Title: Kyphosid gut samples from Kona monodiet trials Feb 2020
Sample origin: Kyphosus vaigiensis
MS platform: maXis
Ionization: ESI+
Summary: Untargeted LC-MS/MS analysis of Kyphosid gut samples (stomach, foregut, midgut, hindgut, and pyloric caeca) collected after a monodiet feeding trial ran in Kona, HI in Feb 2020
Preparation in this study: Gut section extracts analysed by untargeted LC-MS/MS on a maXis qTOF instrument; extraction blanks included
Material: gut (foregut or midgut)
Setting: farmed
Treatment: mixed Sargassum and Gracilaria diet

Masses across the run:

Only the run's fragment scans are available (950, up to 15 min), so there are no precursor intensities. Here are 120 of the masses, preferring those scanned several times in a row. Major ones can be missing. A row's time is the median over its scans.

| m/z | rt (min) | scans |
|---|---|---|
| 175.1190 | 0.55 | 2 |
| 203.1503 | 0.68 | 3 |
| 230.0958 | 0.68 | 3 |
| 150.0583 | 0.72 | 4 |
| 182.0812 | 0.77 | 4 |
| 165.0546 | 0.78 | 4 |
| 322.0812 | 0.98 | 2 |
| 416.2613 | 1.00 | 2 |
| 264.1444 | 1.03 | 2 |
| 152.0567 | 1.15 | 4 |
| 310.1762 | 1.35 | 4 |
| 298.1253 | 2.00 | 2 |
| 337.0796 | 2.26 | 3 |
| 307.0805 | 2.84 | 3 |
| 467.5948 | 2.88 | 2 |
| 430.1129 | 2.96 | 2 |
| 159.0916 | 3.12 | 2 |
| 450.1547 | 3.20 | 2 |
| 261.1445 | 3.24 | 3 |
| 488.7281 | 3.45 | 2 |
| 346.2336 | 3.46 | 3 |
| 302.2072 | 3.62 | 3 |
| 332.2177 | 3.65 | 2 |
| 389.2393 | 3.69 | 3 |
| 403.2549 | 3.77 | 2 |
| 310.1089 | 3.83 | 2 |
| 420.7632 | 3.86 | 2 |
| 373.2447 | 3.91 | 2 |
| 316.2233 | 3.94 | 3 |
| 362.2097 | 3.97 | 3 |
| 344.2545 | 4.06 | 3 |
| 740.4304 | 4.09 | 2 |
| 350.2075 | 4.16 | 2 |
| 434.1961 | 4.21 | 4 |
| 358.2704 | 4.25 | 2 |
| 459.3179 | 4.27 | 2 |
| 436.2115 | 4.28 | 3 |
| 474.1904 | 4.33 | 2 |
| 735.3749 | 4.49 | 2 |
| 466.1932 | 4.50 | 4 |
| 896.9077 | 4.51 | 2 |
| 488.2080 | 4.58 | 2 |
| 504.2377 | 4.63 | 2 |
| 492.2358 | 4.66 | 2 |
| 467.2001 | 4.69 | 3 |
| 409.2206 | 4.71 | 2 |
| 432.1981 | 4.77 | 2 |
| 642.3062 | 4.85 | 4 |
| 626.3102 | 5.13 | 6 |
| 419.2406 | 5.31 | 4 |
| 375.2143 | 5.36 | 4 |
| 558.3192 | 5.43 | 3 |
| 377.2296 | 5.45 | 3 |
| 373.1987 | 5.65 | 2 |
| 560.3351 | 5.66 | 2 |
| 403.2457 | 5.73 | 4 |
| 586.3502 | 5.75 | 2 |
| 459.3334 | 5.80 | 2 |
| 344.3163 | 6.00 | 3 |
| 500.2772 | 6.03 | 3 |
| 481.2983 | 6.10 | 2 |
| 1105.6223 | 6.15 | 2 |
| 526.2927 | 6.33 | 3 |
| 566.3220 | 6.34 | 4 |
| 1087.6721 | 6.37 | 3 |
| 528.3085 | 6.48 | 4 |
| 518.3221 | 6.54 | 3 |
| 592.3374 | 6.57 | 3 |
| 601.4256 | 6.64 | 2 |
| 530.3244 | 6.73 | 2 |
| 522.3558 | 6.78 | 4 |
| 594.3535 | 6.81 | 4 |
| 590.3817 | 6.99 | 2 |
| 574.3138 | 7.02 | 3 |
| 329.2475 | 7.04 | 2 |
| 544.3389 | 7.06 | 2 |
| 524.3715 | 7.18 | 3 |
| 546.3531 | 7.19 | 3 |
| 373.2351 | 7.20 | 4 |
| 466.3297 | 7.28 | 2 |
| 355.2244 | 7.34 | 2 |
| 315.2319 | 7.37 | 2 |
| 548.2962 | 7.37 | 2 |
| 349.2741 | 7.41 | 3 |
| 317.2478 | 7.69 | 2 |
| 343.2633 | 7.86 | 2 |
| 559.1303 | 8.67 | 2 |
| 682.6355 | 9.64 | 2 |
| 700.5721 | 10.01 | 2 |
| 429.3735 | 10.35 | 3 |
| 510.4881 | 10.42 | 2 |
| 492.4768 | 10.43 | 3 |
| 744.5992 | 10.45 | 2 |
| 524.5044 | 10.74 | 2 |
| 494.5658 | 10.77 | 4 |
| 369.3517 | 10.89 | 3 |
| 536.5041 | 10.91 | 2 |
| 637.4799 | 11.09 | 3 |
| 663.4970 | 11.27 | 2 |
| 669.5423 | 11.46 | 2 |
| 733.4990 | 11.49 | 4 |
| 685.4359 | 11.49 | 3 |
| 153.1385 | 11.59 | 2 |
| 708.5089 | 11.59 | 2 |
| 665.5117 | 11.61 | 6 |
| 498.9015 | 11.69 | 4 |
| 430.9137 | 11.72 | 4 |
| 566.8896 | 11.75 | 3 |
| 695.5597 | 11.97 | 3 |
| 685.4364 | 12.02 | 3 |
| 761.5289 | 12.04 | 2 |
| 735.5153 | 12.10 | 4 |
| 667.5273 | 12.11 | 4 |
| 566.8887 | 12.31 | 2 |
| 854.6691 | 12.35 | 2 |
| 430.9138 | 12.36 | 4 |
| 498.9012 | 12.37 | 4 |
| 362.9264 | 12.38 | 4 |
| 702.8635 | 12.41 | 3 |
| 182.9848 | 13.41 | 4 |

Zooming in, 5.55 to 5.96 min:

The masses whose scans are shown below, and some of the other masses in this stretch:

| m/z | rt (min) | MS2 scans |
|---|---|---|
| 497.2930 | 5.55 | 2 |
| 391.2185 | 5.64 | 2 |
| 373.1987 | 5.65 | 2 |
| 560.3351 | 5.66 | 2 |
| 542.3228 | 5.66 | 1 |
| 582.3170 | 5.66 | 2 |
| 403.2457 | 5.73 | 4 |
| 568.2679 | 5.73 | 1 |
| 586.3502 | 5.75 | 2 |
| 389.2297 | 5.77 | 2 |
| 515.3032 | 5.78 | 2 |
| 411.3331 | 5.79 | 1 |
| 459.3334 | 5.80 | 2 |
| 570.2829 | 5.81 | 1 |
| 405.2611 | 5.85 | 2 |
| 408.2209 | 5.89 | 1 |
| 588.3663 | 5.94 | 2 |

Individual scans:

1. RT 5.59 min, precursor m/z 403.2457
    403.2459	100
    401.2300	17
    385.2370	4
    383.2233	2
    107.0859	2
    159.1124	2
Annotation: Likely formula C22H36O5 ([M+Na]+, ion C22H36NaO5+).

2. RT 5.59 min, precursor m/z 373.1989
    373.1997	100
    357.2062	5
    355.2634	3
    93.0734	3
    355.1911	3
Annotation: Best ion formula, uncertain: C20H30NaO5+.

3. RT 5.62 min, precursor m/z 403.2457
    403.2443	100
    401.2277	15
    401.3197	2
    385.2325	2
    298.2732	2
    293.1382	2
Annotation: Best ion formula, uncertain: C22H36NaO5+. A better scan would help confirm this.

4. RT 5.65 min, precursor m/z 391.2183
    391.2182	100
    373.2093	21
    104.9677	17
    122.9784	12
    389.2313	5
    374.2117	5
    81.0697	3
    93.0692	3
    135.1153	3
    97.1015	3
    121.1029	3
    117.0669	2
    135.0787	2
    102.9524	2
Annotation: Low-mass fragments fit 97.1015 C7H13+, 81.0697 C6H9+. No confident formula. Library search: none.

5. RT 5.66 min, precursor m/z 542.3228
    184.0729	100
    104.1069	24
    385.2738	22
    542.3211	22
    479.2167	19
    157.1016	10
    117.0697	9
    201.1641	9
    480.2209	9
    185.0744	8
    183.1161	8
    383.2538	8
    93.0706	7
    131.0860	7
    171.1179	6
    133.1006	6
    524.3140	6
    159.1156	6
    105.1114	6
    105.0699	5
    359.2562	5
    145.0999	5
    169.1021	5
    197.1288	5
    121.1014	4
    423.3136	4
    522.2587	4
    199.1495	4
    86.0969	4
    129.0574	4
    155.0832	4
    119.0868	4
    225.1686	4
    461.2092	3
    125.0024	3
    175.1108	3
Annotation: LPC 20:5, C28H48NO7P, [M+H]+; lysophosphatidylcholine by its class-specific fragments.
Annotated peaks:
  86.0969 C5H12N+
  93.0706 C7H9+
  104.1069 C5H14NO+
  105.0699 C8H9+
  117.0697 C9H9+
  121.1014 C9H13+
  131.0860 C10H11+
  133.1006 C10H13+
  157.1016 C12H13+
  169.1021 C13H13+
  171.1179 C13H15+
  183.1161 C14H15+
  184.0729 C5H15NO4P+
  201.1641 C15H21+
  385.2738 C25H37O3+
  524.3140 C28H47NO6P+
  542.3211 C28H49NO7P+ (precursor)

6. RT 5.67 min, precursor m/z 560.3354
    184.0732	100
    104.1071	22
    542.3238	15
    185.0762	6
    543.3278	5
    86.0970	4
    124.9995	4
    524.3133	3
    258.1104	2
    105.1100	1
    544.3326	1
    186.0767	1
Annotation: Likely formula C28H50NO8P ([M+H]+, ion C28H51NO8P+). Confidence 0.99.
Annotated peaks:
  86.0970 C5H12N+
  104.1071 C5H14NO+
  124.9995 C2H6O4P+
  184.0732 C5H15NO4P+
  542.3238 C28H49NO7P+

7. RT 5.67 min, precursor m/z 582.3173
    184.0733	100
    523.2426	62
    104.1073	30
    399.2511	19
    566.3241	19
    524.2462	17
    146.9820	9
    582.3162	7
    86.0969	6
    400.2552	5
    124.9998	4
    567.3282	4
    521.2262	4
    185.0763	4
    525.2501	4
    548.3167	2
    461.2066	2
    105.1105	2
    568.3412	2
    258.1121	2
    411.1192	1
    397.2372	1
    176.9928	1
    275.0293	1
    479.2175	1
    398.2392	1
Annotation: Elutes with scan 6, and the two masses fit one molecule, C28H50NO8P, as [M+H]+ there and [M+Na]+ here. So this ion is probably C28H50NNaO8P+.
Annotated peaks:
  86.0969 C5H12N+
  104.1073 C5H14NO+
  146.9820 C2H5NaO4P+
  523.2426 C25H41NaO8P+
  582.3162 C28H50NNaO8P+ (precursor)

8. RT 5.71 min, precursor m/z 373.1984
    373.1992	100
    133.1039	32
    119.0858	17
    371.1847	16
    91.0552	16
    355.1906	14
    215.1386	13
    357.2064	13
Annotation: Likely formula C20H30O5 ([M+Na]+, ion C20H30NaO5+).

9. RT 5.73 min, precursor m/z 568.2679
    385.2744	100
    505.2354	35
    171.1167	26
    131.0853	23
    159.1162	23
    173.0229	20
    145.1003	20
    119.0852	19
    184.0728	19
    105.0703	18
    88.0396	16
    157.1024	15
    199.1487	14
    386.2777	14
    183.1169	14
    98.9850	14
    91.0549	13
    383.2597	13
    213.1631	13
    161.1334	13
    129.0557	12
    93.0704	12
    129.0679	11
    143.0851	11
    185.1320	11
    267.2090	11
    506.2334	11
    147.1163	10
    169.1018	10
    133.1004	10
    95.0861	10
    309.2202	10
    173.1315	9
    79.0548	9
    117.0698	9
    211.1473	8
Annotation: Level 3: related to LPS 22:6, with -H2 (-2.0157 Da). Formula C28H42NO9P, [M+H]+. The scaffold is a hypothesis.
Annotated peaks:
  91.0549 C7H7+
  93.0704 C7H9+
  95.0861 C7H11+
  98.9850 H4O4P+
  105.0703 C8H9+
  117.0698 C9H9+
  119.0852 C9H11+
  129.0557 C6H9O3+
  131.0853 C10H11+
  133.1004 C10H13+
  143.0851 C11H11+
  145.1003 C11H13+
  147.1163 C11H15+
  159.1162 C12H15+
  161.1334 C12H17+
  169.1018 C13H13+
  171.1167 C13H15+
  183.1169 C14H15+
  185.1320 C14H17+
  199.1487 C15H19+
  211.1473 C16H19+
  213.1631 C16H21+
  383.2597 C21H38NO3P+•
  385.2744 C25H37O3+

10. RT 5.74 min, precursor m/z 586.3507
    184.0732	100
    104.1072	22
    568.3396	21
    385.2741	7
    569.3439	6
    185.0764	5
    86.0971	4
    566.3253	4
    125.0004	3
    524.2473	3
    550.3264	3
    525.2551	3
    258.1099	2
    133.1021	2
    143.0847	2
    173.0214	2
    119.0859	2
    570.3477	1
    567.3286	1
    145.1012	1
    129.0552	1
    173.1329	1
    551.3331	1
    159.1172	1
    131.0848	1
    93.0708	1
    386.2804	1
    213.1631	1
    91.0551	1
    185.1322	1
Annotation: Likely formula C30H52NO8P ([M+H]+, ion C30H53NO8P+). Confidence 0.88. Likely class: Glycerophospholipids.
Annotated peaks:
  86.0971 C5H12N+
  104.1072 C5H14NO+
  184.0732 C5H15NO4P+
  385.2741 C25H37O3+
  568.3396 C30H51NO7P+

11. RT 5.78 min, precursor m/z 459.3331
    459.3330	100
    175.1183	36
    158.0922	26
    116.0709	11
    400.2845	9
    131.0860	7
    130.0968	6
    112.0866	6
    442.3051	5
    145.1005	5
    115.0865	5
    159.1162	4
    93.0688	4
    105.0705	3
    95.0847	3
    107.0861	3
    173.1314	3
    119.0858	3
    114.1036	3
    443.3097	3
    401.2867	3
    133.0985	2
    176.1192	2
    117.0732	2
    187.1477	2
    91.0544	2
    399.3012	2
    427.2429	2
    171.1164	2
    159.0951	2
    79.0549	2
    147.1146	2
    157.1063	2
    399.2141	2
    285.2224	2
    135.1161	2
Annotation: Likely formula C26H42N4O3 ([M+H]+, ion C26H43N4O3+). Confidence 0.98. Likely class: Carboxylic acids and derivatives.
Annotated peaks:
  79.0549 C6H7+
  91.0544 C7H7+
  95.0847 C7H11+
  105.0705 C8H9+
  107.0861 C8H11+
  112.0866 C5H10N3+
  115.0865 C5H11N2O+
  116.0709 C5H10NO2+
  119.0858 C9H11+
  130.0968 C5H12N3O+
  131.0860 C10H11+
  135.1161 C10H15+
  145.1005 C11H13+
  158.0922 C6H12N3O2+
  159.1162 C12H15+
  171.1164 C13H15+
  175.1183 C6H15N4O2+
  187.1477 C14H19+
  285.2224 C20H29O+
  399.3012 C25H39N2O2+
  400.2845 C25H38NO3+
  459.3330 C26H43N4O3+ (precursor)

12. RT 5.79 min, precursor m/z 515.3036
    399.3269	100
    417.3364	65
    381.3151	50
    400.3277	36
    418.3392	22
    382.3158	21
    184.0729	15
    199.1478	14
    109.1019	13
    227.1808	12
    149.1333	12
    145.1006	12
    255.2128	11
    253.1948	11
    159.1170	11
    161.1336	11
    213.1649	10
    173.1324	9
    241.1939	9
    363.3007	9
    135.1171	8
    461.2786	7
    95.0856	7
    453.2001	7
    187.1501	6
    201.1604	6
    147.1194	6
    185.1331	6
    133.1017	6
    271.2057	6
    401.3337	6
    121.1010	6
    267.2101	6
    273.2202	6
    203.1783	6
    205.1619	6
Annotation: Likely formula C27H46O7S ([M+H]+, ion C27H47O7S+).

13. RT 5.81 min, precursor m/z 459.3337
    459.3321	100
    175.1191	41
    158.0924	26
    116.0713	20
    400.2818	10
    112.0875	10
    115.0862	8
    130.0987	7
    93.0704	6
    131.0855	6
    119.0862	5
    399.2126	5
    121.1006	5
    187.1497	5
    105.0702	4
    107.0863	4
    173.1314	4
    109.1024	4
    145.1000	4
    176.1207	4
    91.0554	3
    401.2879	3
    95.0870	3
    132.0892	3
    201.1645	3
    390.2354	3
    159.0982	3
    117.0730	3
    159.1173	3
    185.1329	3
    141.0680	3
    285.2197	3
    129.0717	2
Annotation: Likely formula C26H42N4O3 ([M+H]+, ion C26H43N4O3+). Confidence 0.97. Likely class: Carboxylic acids and derivatives.
Annotated peaks:
  93.0704 C7H9+
  105.0702 C8H9+
  107.0863 C8H11+
  112.0875 C5H10N3+
  115.0862 C5H11N2O+
  116.0713 C5H10NO2+
  119.0862 C9H11+
  121.1006 C9H13+
  131.0855 C10H11+
  158.0924 C6H12N3O2+
  159.1173 C12H15+
  175.1191 C6H15N4O2+
  185.1329 C14H17+
  201.1645 C15H21+
  459.3321 C26H43N4O3+ (precursor)

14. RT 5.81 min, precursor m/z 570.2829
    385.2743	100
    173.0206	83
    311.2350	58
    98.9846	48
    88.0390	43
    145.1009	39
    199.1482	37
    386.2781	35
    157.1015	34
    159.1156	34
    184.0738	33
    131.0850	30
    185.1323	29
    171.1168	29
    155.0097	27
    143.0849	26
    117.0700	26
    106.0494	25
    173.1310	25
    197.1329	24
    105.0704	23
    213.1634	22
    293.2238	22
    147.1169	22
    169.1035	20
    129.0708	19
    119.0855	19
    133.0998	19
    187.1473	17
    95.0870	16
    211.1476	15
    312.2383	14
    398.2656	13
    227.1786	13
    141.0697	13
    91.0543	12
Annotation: Likely the lipid LPS 22:6 (C28H44NO9P, [M+H]+). Confidence 0.84.
Annotated peaks:
  88.0390 C3H6NO2+
  91.0543 C7H7+
  98.9846 H4O4P+
  105.0704 C8H9+
  106.0494 C3H8NO3+
  117.0700 C9H9+
  119.0855 C9H11+
  129.0708 C10H9+
  131.0850 C10H11+
  141.0697 C11H9+
  143.0849 C11H11+
  145.1009 C11H13+
  147.1169 C11H15+
  155.0097 C3H8O5P+
  157.1015 C12H13+
  171.1168 C13H15+
  173.0206 C3H10O6P+
  184.0738 C5H15NO4P+
  185.1323 C14H17+
  187.1473 C14H19+
  197.1329 C15H17+
  199.1482 C15H19+
  211.1476 C16H19+
  213.1634 C16H21+
  227.1786 C17H23+
  293.2238 C15H34O3P+
  311.2350 C15H36O4P+
  385.2743 C25H37O3+

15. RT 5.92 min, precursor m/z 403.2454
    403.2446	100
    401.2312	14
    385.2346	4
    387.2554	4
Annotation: Likely formula C22H36O5 ([M+Na]+, ion C22H36NaO5+).

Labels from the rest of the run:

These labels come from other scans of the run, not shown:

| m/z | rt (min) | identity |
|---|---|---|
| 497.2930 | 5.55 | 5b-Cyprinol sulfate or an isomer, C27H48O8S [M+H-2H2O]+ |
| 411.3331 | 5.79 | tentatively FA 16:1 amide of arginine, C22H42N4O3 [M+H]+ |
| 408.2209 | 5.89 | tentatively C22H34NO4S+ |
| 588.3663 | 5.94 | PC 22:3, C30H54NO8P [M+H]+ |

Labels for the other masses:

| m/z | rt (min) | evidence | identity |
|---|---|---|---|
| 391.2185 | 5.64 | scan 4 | unknown |
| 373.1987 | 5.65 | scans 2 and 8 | probably C20H30O5 [M+Na]+ |
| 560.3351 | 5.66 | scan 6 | probably C28H50NO8P [M+H]+ |
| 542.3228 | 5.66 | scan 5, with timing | LPC 20:5, C28H48NO7P [M+H]+, though it may just be [M+H-H2O]+ of the molecule that gives 560.3351 (C28H50NO8P) |
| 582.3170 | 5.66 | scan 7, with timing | probably [M+Na]+ of the molecule that gives 560.3351 (C28H50NO8P) |
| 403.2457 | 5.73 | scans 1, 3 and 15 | probably C22H36O5 [M+Na]+ |
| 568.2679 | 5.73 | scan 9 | probably C28H42NO9P [M+H]+ |
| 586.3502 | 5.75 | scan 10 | probably C30H52NO8P [M+H]+ |
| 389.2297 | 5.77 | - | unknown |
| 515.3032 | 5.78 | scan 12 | probably C27H46O7S [M+H]+ |
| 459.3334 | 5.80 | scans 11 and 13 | probably C26H42N4O3 [M+H]+ |
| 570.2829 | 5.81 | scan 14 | likely LPS 22:6, C28H44NO9P [M+H]+ |
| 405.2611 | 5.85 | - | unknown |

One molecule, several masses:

- At 5.66 min, 2 masses probably come from one molecule, C28H50NO8P: 560.3351 [M+H]+ and 582.3170 [M+Na]+.